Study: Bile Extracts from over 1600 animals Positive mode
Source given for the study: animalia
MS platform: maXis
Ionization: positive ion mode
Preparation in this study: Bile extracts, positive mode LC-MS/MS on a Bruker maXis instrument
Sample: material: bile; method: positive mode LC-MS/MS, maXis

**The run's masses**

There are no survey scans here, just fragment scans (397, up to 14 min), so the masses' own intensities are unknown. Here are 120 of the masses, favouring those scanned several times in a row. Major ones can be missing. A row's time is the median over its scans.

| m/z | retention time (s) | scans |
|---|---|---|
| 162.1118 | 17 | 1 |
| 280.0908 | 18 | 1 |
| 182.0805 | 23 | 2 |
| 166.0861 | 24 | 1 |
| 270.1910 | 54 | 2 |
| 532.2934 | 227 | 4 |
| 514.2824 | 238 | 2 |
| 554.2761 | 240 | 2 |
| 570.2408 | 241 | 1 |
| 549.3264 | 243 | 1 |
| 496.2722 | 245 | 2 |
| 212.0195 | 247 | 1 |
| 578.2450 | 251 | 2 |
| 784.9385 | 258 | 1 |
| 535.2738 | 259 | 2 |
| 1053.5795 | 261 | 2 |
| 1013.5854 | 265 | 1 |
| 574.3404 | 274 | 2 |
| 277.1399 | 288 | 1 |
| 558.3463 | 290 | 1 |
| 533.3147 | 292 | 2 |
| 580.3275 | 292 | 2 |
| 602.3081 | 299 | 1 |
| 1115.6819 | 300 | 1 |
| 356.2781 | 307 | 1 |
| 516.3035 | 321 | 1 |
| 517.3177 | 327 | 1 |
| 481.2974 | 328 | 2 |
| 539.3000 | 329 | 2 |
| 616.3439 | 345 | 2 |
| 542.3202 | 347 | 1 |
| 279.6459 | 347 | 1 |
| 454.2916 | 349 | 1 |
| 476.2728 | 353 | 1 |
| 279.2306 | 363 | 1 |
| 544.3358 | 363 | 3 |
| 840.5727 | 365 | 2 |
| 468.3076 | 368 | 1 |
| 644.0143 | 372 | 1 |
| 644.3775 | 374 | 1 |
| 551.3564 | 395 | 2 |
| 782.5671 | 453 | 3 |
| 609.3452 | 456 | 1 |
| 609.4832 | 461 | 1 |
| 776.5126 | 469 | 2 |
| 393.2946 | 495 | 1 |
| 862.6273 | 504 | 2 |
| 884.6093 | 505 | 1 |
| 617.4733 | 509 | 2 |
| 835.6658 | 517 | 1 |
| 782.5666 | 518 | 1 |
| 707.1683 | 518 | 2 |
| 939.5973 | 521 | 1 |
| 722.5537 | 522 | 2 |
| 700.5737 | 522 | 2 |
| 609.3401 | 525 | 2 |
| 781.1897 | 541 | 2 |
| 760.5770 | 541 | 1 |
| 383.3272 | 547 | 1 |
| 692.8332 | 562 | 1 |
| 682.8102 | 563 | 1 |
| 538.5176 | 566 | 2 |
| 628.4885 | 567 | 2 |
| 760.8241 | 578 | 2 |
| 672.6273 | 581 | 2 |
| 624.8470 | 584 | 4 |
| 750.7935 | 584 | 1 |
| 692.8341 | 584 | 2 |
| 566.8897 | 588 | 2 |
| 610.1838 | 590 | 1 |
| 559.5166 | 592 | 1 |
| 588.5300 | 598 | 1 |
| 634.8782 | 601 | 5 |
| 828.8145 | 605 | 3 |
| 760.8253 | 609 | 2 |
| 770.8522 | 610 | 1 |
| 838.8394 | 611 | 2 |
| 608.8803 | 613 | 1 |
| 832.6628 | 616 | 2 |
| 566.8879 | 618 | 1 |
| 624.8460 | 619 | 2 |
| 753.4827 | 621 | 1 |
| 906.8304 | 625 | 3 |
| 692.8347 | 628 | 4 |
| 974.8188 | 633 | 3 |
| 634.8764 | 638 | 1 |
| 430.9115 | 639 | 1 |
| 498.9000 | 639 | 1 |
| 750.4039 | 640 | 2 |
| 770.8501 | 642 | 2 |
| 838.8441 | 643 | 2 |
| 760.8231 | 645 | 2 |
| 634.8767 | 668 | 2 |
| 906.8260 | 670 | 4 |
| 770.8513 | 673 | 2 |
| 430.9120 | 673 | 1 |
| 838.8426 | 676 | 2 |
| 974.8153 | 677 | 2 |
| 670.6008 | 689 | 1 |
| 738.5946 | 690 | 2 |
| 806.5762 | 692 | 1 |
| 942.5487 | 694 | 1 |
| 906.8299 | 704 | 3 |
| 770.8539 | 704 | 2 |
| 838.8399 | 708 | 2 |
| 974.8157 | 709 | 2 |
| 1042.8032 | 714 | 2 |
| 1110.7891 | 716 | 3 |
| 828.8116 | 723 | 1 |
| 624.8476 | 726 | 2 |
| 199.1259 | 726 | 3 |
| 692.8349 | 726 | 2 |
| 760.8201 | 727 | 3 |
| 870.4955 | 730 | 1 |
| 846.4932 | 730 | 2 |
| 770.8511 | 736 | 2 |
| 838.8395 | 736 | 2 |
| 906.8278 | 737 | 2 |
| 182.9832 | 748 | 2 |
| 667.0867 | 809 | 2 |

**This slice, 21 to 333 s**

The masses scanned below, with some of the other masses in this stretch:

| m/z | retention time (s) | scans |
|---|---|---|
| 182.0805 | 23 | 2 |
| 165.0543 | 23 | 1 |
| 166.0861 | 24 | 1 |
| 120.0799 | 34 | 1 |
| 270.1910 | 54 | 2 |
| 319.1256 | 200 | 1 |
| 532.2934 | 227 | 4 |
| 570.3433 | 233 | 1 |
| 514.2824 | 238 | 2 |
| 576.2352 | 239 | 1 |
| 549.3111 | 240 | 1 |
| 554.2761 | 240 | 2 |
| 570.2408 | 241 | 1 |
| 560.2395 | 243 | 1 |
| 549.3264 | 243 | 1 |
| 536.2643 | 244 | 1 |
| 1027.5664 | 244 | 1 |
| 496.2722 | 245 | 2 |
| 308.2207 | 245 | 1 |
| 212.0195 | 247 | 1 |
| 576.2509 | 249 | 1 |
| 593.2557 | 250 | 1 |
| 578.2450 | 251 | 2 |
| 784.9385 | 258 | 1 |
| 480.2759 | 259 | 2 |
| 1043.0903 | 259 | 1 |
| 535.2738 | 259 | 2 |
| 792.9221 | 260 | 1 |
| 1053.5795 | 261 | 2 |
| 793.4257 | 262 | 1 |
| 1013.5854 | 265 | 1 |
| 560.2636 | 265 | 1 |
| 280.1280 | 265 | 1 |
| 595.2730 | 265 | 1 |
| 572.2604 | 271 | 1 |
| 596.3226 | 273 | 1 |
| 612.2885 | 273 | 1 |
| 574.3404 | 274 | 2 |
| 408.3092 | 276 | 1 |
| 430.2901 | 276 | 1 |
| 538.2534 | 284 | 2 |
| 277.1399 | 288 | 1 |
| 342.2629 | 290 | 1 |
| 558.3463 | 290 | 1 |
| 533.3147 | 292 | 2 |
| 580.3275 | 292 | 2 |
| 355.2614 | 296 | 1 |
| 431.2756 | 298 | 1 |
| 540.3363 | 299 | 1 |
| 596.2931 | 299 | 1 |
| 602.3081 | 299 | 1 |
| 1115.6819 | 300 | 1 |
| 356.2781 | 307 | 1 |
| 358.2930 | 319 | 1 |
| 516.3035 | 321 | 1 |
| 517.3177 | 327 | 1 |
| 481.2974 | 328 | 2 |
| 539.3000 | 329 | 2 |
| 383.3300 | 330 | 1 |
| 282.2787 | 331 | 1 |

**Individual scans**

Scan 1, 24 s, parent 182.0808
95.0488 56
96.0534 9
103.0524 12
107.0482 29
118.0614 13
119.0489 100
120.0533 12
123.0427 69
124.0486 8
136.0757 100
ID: Formula C9H11NO3, ion [M+H]+. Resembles Tyrosine (NC(Cc1ccc(O)cc1)C(=O)O) but not peak for peak; possibly an isomer. The spectrum does not separate it from o-Tyrosine (NC(Cc1ccccc1O)C(=O)O). (Organic acids and derivatives / Carboxylic acids and derivatives).
Fragment ions: 95.0488 C6H7O+ loss of C3H5NO2; 103.0524 C8H7+ loss of CH5NO3; 119.0489 C8H7O+ loss of CH5NO2; 123.0427 C7H7O2+ loss of C2H5NO; 136.0757 C8H10NO+ loss of CH2O2

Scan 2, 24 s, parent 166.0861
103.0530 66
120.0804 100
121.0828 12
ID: C9H11NO2, seen as [M+H]+; assigned to Phenylalanine, NC(Cc1ccccc1)C(=O)O. Confidence 0.93. Likely class: Carboxylic acids and derivatives.
Fragment ions: 103.0530 C8H7+ loss of CH5NO2; 120.0804 C8H10N+ phenylalanine immonium
Chance of each structure for C9H11NO2 [M+H]+: 0.93 Phenylalanine, NC(Cc1ccccc1)C(=O)O; 0.07 none of these

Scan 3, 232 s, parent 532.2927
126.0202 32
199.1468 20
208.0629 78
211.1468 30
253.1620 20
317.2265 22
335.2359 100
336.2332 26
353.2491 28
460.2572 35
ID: Likely formula C26H45NO8S ([M+H]+, ion C26H46NO8S+). Confidence 0.94. Likely class: Steroids and steroid derivatives.
Fragment ions: 126.0202 C2H8NO3S+; 199.1468 C15H19+; 208.0629 C7H14NO4S+; 211.1468 C16H19+

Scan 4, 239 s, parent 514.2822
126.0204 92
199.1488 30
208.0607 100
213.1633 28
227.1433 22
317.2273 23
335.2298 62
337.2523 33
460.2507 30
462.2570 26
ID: Tentatively 7-oxo-taurodeoxycholate, CC(CCC(=O)NCCS(=O)(=O)O)C1CCC2C3C(=O)CC4CC(O)CCC4(C)C3CC(O)C12C (C26H43NO7S, [M+H]+). Confidence 0.65. Likely class: Steroids and steroid derivatives. A better scan would help confirm this.
Fragment ions: 126.0204 C2H8NO3S+; 199.1488 C12H23S+; 208.0607 C10H10NO4+; 213.1633 C16H21+; 227.1433 C16H19O+; 460.2507 C26H38NO4S+ loss of 3 H2O
Chance of each structure for C26H43NO7S [M+H]+: 0.65 7-oxo-taurodeoxycholate, CC(CCC(=O)NCCS(=O)(=O)O)C1CCC2C3C(=O)CC4CC(O)CCC4(C)C3CC(O)C12C; 0.35 none of these

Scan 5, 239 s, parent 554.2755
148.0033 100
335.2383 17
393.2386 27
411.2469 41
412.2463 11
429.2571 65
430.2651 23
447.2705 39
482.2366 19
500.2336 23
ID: The ion is C26H45NNaO8S+. Confidence 0.99. Likely class: Steroids and steroid derivatives.
Fragment ions: 429.2571 C24H38NaO5+ loss of C2H7NO3S

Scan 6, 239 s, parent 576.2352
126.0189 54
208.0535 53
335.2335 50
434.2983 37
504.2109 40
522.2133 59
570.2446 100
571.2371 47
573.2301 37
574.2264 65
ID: Ion formula probably C26H44KNNaO7S+. Another ion of the same compound would help confirm this. Confidence 0.72.
Fragment ions: 126.0189 C5H4NO3+; 208.0535 C9H15KNS+

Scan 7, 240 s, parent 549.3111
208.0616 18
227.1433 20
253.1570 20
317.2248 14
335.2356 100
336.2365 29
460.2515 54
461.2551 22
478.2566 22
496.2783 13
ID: Ion formula probably C27H49O9S+. Another ion of the same compound would help confirm this. Confidence 0.58.
Fragment ions: 253.1570 C18H21O+; 335.2356 C24H31O+

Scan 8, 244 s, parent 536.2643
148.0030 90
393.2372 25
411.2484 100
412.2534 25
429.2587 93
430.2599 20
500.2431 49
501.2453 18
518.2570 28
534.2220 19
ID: [M+Na]+ of C26H43NO7S; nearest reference CC(CCC(=O)NCCS(=O)(=O)O)C1CCC2C3C(O)CC4CC(=O)CCC4(C)C3CC(O)C12C, or a close isomer.

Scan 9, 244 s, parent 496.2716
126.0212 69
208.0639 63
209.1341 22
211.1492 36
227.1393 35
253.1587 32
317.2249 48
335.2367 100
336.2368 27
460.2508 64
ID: The ion is C26H42NO6S+. Confidence 1.00. Likely class: Steroids and steroid derivatives.
Fragment ions: 126.0212 C2H8NO3S+; 208.0639 C7H14NO4S+; 209.1341 C13H21S+; 211.1492 C13H23S+; 317.2249 C24H29+; 336.2368 C16H34NO6+ loss of C10H8S; 460.2508 C26H38NO4S+ loss of 2 H2O

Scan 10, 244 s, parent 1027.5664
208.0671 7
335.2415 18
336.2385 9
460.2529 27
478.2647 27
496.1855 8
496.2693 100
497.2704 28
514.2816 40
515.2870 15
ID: The ion is C52H87N2O14S2+. Confidence 0.99. Likely class: Steroids and steroid derivatives.

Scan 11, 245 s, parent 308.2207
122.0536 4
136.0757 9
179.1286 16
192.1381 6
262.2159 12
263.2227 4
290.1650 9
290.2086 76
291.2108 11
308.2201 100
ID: Likely formula C18H29NO3 ([M+H]+, ion C18H30NO3+). Confidence 0.97. Likely class: Pyridines and derivatives.
Fragment ions: 136.0757 C8H10NO+ loss of C10H20O2; 192.1381 C12H18NO+ loss of C6H12O2; 262.2159 C17H28NO+ loss of CH2O2; 290.2086 C18H28NO2+ loss of H2O; 308.2201 C18H30NO3+ precursor
Chance of each structure for C18H29NO3 [M+H]+: 0.07 1-hydroxy-12-(5-hydroxy-6-methylpyridin-2-yl)dodecan-6-one, Cc1nc(CCCCCCC(=O)CCCCCO)ccc1O; 0.06 CCCCCc1nc(CCCCCCCC(=O)O)ccc1O (in silico); 0.87 none of these

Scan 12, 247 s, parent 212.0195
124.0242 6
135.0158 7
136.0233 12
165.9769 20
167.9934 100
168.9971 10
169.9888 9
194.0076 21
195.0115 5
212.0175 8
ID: Likely 2-(1,3-benzothiazol-2-ylsulfanyl)ethanol, OCCSc1nc2ccccc2s1 (C9H9NOS2, [M+H]+). Confidence 0.71. Likely class: Benzothiazoles.
Fragment ions: 165.9769 C7H4NS2+ loss of C2H6O; 167.9934 C7H6NS2+ loss of C2H4O; 194.0076 C9H8NS2+ loss of H2O; 212.0175 C9H10NOS2+ precursor
Chance of each structure for C9H9NOS2 [M+H]+: 0.71 2-(1,3-benzothiazol-2-ylsulfanyl)ethanol, OCCSc1nc2ccccc2s1; 0.03 1-(1,3-benzothiazol-2-ylsulfanyl)ethanol, CC(O)Sc1nc2ccccc2s1; 0.03 2-(2,1-benzothiazol-3-ylsulfanyl)ethanol, OCCSc1snc2ccccc12; 0.23 none of these

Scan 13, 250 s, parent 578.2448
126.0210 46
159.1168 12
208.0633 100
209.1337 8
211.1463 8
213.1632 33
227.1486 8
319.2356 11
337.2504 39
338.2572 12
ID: Likely formula C26H43NO9S2 ([M+H]+, ion C26H44NO9S2+). Confidence 0.76. Likely class: Steroids and steroid derivatives. A better scan would help confirm this.
Fragment ions: 126.0210 C2H8NO3S+; 159.1168 C12H15+; 208.0633 C7H14NO4S+; 209.1337 C13H21S+; 211.1463 C16H19+; 213.1632 C16H21+; 337.2504 C24H33O+
Chance of each structure for C26H43NO9S2 [M+H]+: 0.12 CC(CCC(=O)NCCS(=O)(=O)O)C1CCC2C3CCC4CC(OS(=O)(=O)O)CCC4(C)C3CC(=O)C12C (in silico); 0.88 none of these

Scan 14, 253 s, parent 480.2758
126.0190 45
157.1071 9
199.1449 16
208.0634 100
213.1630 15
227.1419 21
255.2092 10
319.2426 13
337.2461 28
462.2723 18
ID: The ion is C26H42NO5S+. Confidence 0.95. Likely class: Steroids and steroid derivatives.
Fragment ions: 126.0190 C5H4NO3+; 208.0634 C7H14NO4S+; 213.1630 C16H21+; 227.1419 C16H19O+; 255.2092 C19H27+

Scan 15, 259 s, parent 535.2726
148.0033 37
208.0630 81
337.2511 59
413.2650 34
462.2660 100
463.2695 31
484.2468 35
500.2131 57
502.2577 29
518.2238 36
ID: Ion formula probably C27H44NaO7S+. Another ion of the same compound would help confirm this.

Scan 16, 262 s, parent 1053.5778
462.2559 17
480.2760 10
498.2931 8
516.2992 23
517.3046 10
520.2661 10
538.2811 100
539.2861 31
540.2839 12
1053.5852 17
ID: The ion is C52H90N2NaO14S2+. Much of the strong signal is not assigned to this ion.

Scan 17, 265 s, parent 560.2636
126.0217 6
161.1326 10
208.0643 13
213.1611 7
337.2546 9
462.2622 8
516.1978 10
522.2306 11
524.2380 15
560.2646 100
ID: By mass alone: 161.1326 C12H17+. Formula: undetermined. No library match.

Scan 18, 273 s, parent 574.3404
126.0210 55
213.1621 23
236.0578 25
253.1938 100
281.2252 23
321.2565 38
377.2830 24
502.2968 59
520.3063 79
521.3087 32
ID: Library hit: CC(CCC(O)C(C)C(=O)NCCS(=O)(=O)O)C1CCC2C3C(O)CC4CC(O)CCC4(C)C3CC(O)C12C; C29H51NO8S; [M+H]+. No standard was run, so an isomer is possible.
Fragment ions: 126.0210 C2H8NO3S+; 213.1621 C16H21+; 236.0578 C8H14NO5S+; 253.1938 C19H25+; 281.2252 C21H29+; 502.2968 C29H44NO4S+; 520.3063 C29H46NO5S+ loss of 3 H2O

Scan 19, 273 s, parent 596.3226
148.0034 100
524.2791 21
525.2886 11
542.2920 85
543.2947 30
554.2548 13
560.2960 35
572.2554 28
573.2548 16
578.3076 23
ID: Comes out with scan 18, and the two masses fit one molecule, C29H51NO8S, as [M+H]+ there and [M+Na]+ here. Level 3: C29H51NO8S | [M+Na]+ | C12CC(O)C3(C)C(C(C)CCC(O)C(C)C(=O)NCCS(=O)(=O)O)CCC3C1C(O)CC1CC(O)CCC12C or isomer.
Fragment ions: 525.2886 C28H45O7S+; 578.3076 C29H49NNaO7S+ loss of H2O

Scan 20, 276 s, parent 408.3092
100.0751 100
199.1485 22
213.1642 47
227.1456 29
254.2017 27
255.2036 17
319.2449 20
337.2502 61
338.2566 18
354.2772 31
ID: [M+H]+ of C24H41NO4; a weak lead is CC(CCC(N)=O)C1CCC2C3C(O)CC4CC(O)CCC4(C)C3CC(O)C12C or something close to it. Confidence 0.51. Likely class: Steroids and steroid derivatives.
Fragment ions: 100.0751 C5H10NO+; 199.1485 C15H19+; 213.1642 C16H21+; 337.2502 C24H33O+; 354.2772 C24H36NO+ loss of 3 H2O
Chance of each structure for C24H41NO4 [M+H]+: 0.26 CC(CCC(N)=O)C1CCC2C3C(O)CC4CC(O)CCC4(C)C3CC(O)C12C; 0.06 CC(CCC(N)=O)C1C(O)CC2C3C(O)CC4CC(O)CCC4(C)C3CCC21C (in silico); 0.03 CC(CCC(=O)O)C1CCC2C3C(O)CC4CC(N)CCC4(C)C3CC(O)C12C; 0.65 none of these

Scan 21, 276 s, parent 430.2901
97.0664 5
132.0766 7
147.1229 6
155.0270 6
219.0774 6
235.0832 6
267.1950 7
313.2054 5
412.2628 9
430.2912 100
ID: Comes out with scan 20, and the two masses fit one molecule, C24H41NO4, as [M+H]+ there and [M+Na]+ here. From this scan alone: Ion formula probably C26H40NO4+. A better scan would help confirm this.

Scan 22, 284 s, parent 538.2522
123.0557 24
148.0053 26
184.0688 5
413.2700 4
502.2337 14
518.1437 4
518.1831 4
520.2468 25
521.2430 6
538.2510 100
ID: Losses from the precursor: 2 H2O to 502.2337. Formula: undetermined. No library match.

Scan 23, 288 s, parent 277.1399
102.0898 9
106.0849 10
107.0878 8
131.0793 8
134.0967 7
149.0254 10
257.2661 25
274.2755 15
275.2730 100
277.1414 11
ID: Ion formula probably C16H21O4+. A better scan would help confirm this. Much of the strong signal is not assigned to this ion.

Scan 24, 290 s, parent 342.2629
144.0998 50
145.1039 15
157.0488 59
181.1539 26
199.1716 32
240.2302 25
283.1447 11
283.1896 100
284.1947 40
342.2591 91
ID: Ion formula probably C19H36NO4+. Confidence 0.79. Likely class: Fatty Acyls.
Fragment ions: 157.0488 C7H9O4+ loss of C12H27N; 240.2302 C15H30NO+ loss of C4H6O3; 283.1896 C16H27O4+ loss of C3H9N; 342.2591 C19H36NO4+ precursor

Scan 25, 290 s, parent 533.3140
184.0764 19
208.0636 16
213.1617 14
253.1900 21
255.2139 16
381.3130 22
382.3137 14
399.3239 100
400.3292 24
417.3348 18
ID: Likely formula C27H48O8S ([M+H]+, ion C27H49O8S+). Confidence 0.80. Likely class: Steroids and steroid derivatives.
Fragment ions: 213.1617 C16H21+; 255.2139 C16H31S+; 399.3239 C24H47O2S+ loss of C3H2O6; 417.3348 C24H49O3S+ loss of C3O5
Chance of each structure for C27H48O8S [M+H]+: 0.08 5b-Cyprinol sulfate, CC(CCCC(CO)COS(=O)(=O)O)C1CCC2C3C(O)CC4CC(O)CCC4(C)C3CC(O)C12C; 0.07 CC(C)C(O)CCC(C)C1CC(OS(=O)(=O)O)C2C3CC(O)C4(O)CC(O)CCC4(C)C3CCC12C; 0.03 CC(COS(=O)(=O)O)C(O)CCC(C)C1CCC2C3C(O)CC4CC(O)CCC4(C)C3CC(O)C12C; 0.82 none of these

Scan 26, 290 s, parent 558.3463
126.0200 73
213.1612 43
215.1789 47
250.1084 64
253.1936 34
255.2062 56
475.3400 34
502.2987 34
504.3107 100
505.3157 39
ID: Likely formula C29H51NO7S ([M+H]+, ion C29H52NO7S+). Confidence 0.81. Likely class: Steroids and steroid derivatives. A better scan would help confirm this.
Fragment ions: 126.0200 C2H8NO3S+; 213.1612 C16H21+; 215.1789 C16H23+; 250.1084 C10H20NO4S+; 253.1936 C19H25+; 504.3107 C29H46NO4S+ loss of 3 H2O
Chance of each structure for C29H51NO7S [M+H]+: 0.06 CC(CCC(O)C(C)C1CCC2C3CCC4CC(O)CCC4(C)C3CC(O)C12C)C(=O)NCCS(=O)(=O)O (in silico); 0.04 CC(CCC(O)C(C)C1CCC2C3C(O)CC4CC(O)CCC4(C)C3CCC12C)C(=O)NCCS(=O)(=O)O (in silico); 0.03 CC(CCCC(C)C1CCC2C3C(O)CC4CC(O)CCC4(C)C3CC(O)C12C)C(=O)NCCS(=O)(=O)O; 0.87 none of these

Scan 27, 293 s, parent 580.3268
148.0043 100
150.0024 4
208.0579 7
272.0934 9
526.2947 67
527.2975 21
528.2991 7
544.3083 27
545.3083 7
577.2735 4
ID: Appears at about the same time as scan 26, and the two masses fit one molecule, C29H51NO7S, as [M+H]+ there and [M+Na]+ here. The ion is then C29H51NNaO7S+.
Fragment ions: 150.0024 C3H4NO6+

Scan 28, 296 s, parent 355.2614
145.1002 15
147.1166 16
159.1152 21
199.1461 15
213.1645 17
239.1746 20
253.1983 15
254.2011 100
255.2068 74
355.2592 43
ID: The ion is C24H35O2+. Confidence 1.00. Likely class: Steroids and steroid derivatives.
Fragment ions: 145.1002 C11H13+; 147.1166 C11H15+; 159.1152 C12H15+ loss of C12H20O2; 199.1461 C15H19+ loss of C9H16O2; 355.2592 C24H35O2+ precursor

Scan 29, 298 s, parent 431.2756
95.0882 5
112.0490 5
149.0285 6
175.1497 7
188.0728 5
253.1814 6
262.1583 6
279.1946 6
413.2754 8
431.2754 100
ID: Ion formula probably C24H40NaO5+. A better scan would help confirm this.

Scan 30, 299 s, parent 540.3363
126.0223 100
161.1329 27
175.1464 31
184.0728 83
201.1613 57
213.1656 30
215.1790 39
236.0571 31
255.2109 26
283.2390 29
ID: By mass alone: 161.1329 C12H17+. Formula: undetermined. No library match. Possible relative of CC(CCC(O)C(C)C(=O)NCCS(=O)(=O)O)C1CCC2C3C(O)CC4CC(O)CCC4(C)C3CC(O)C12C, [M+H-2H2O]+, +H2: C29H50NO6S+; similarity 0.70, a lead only.

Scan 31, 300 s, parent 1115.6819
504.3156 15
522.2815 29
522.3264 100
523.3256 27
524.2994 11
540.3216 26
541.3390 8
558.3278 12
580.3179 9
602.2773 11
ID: The ion is C58H103N2O14S2+. A better scan would help confirm this. Much of the strong signal is not assigned to this ion.

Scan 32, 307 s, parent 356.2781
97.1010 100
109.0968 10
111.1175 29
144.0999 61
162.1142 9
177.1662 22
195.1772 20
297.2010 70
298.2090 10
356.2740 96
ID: By mass alone: 111.1175 C8H15+, 97.1010 C7H13+. Formula: undetermined. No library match.

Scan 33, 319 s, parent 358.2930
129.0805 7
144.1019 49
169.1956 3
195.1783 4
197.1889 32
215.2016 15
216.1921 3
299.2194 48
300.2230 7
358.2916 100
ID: Ion formula probably C20H40NO4+. A better scan would help confirm this. Confidence 0.74.
Fragment ions: 144.1019 C7H14NO2+; 169.1956 C12H25+ loss of C8H15NO4; 197.1889 C13H25O+ loss of C7H15NO3; 299.2194 C17H31O4+ loss of C3H9N; 358.2916 C20H40NO4+ precursor

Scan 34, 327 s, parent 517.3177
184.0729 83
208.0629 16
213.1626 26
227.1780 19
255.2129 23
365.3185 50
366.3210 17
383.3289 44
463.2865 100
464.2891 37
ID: C27H49O7S+ fits the precursor's mass; [M+H]+ of C27H48O7S. Structure not assigned.
Fragment ions: 213.1626 C16H21+; 227.1780 C17H23+; 255.2129 C16H31S+; 463.2865 C27H43O4S+ loss of 3 H2O

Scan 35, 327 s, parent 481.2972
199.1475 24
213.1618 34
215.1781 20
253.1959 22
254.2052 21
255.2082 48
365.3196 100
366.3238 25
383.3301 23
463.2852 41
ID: Comes out with scan 34, and the two masses fit one molecule, C27H48O7S, as [M+H]+ there and [M+H-2H2O]+ here. The ion is then C27H45O5S+.
Fragment ions: 199.1475 C15H19+; 213.1618 C16H21+; 215.1781 C16H23+; 255.2082 C19H27+; 365.3196 C24H45S+ loss of C3O5; 383.3301 C27H43O+ loss of H2O4S; 463.2852 C27H43O4S+ loss of H2O

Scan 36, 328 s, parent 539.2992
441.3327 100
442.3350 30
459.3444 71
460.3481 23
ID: Comes out with scan 34, and together they fit one molecule, C27H48O7S, as [M+H]+ there and [M+Na]+ here. The ion is then C27H48NaO7S+.
Fragment ions: 441.3327 C27H46NaO3+ loss of H2O4S; 459.3444 C27H48NaO4+ loss of SO3

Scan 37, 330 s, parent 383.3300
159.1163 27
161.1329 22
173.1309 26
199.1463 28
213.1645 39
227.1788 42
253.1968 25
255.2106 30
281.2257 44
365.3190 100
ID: The ion is C27H43O+. Confidence 1.00. Likely class: Steroids and steroid derivatives. Possibly formed in the source.
Fragment ions: 159.1163 C12H15+; 161.1329 C12H17+; 173.1309 C13H17+; 199.1463 C15H19+ loss of C12H24O; 213.1645 C16H21+ loss of C11H22O; 227.1788 C17H23+ loss of C10H20O; 255.2106 C19H27+ loss of C8H16O; 281.2257 C21H29+ loss of C6H14O; 365.3190 C27H41+ loss of H2O

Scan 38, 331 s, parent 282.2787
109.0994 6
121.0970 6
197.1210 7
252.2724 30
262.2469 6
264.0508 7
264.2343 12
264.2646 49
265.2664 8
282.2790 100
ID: The ion is C18H36NO+.

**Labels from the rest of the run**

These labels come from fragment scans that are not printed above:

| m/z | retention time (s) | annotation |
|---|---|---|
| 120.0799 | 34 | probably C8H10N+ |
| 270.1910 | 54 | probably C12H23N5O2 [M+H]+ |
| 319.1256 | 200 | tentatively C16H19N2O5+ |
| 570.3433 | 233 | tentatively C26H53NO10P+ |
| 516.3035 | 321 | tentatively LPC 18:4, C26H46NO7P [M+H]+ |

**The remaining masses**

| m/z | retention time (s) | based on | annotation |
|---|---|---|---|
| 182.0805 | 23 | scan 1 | tentatively Tyrosine or an isomer, C9H11NO3 [M+H]+ |
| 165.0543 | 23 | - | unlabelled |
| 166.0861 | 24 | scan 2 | Phenylalanine, C9H11NO2 [M+H]+ |
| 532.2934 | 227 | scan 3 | probably C26H45NO8S [M+H]+ |
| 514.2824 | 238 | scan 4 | tentatively 7-oxo-taurodeoxycholate, C26H43NO7S [M+H]+ |
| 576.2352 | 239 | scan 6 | tentatively C26H44KNNaO7S+ |
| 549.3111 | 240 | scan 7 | tentatively C27H49O9S+ |
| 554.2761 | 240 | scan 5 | C26H45NNaO8S+ |
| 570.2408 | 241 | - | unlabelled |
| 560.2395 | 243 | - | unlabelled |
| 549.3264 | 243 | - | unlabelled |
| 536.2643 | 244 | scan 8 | tentatively CC(CCC(=O)NCCS(=O)(=O)O)C1CCC2C3C(O)CC4CC(=O)CCC4(C)C3CC(O)C12C or an isomer, C26H43NO7S [M+Na]+ |
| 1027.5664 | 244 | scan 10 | C52H87N2O14S2+ |
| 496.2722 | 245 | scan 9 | C26H42NO6S+ |
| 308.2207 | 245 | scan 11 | probably C18H29NO3 [M+H]+ |
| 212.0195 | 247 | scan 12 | likely 2-(1,3-benzothiazol-2-ylsulfanyl)ethanol, C9H9NOS2 [M+H]+, usually a lab contaminant |
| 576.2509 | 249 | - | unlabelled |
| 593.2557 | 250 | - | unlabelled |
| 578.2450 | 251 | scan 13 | probably C26H43NO9S2 [M+H]+ |
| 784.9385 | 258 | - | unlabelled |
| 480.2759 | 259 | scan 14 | C26H42NO5S+ |
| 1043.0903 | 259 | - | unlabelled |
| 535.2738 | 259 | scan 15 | tentatively C27H44NaO7S+ |
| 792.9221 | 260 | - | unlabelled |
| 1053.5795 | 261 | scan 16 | probably C52H90N2NaO14S2+ (the spectrum may be mixed) |
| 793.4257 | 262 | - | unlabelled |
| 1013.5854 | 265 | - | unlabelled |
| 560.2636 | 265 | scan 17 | unlabelled |
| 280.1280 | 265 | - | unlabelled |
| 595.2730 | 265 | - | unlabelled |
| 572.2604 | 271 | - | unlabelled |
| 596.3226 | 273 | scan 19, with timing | probably [M+Na]+ of the molecule that gives 574.3404 (C29H51NO8S) |
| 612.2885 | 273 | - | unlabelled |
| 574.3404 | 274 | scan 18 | putatively CC(CCC(O)C(C)C(=O)NCCS(=O)(=O)O)C1CCC2C3C(O)CC4CC(O)CCC4(C)C3CC(O)C12C, C29H51NO8S [M+H]+ |
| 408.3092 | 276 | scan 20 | tentatively CC(CCC(N)=O)C1CCC2C3C(O)CC4CC(O)CCC4(C)C3CC(O)C12C or an isomer, C24H41NO4 [M+H]+ |
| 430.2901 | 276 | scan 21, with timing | tentatively C26H40NO4+, though it may just be [M+Na]+ of the molecule that gives 408.3092 (C24H41NO4) |
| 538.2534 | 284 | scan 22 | unlabelled |
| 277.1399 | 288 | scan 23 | tentatively C16H21O4+ (the spectrum may be mixed) |
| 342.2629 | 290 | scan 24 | tentatively C19H36NO4+ |
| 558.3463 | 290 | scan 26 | probably C29H51NO7S [M+H]+ |
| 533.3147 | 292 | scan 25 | probably C27H48O8S [M+H]+ |
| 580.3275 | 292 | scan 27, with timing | probably [M+Na]+ of the molecule that gives 558.3463 (C29H51NO7S) |
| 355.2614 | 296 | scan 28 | C24H35O2+ |
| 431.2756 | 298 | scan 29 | tentatively C24H40NaO5+ |
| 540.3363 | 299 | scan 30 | unlabelled |
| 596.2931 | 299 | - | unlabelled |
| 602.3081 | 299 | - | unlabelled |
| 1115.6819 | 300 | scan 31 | probably C58H103N2O14S2+ (the spectrum may be mixed) |
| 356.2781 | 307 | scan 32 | unlabelled |
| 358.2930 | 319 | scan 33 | tentatively C20H40NO4+ |
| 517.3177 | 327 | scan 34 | probably C27H48O7S [M+H]+ |
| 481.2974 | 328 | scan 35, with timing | probably [M+H-2H2O]+ of the molecule that gives 517.3177 (C27H48O7S) |
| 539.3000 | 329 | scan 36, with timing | probably [M+Na]+ of the molecule that gives 517.3177 (C27H48O7S) |
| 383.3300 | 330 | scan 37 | C27H43O+ |
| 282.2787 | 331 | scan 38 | probably C18H36NO+ |

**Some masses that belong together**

- At 274 s, 2 masses probably come from one molecule, putatively CC(CCC(O)C(C)C(=O)NCCS(=O)(=O)O)C1CCC2C3C(O)CC4CC(O)CCC4(C)C3CC(O)C12C (C29H51NO8S): 574.3404 [M+H]+ and 596.3226 [M+Na]+.
- At 290 s, 2 masses probably come from one molecule, C29H51NO7S: 558.3463 [M+H]+ and 580.3275 [M+Na]+.
- At 327 s, 3 masses probably come from one molecule, C27H48O7S: 517.3177 [M+H]+, 539.3000 [M+Na]+ and 481.2974 [M+H-2H2O]+.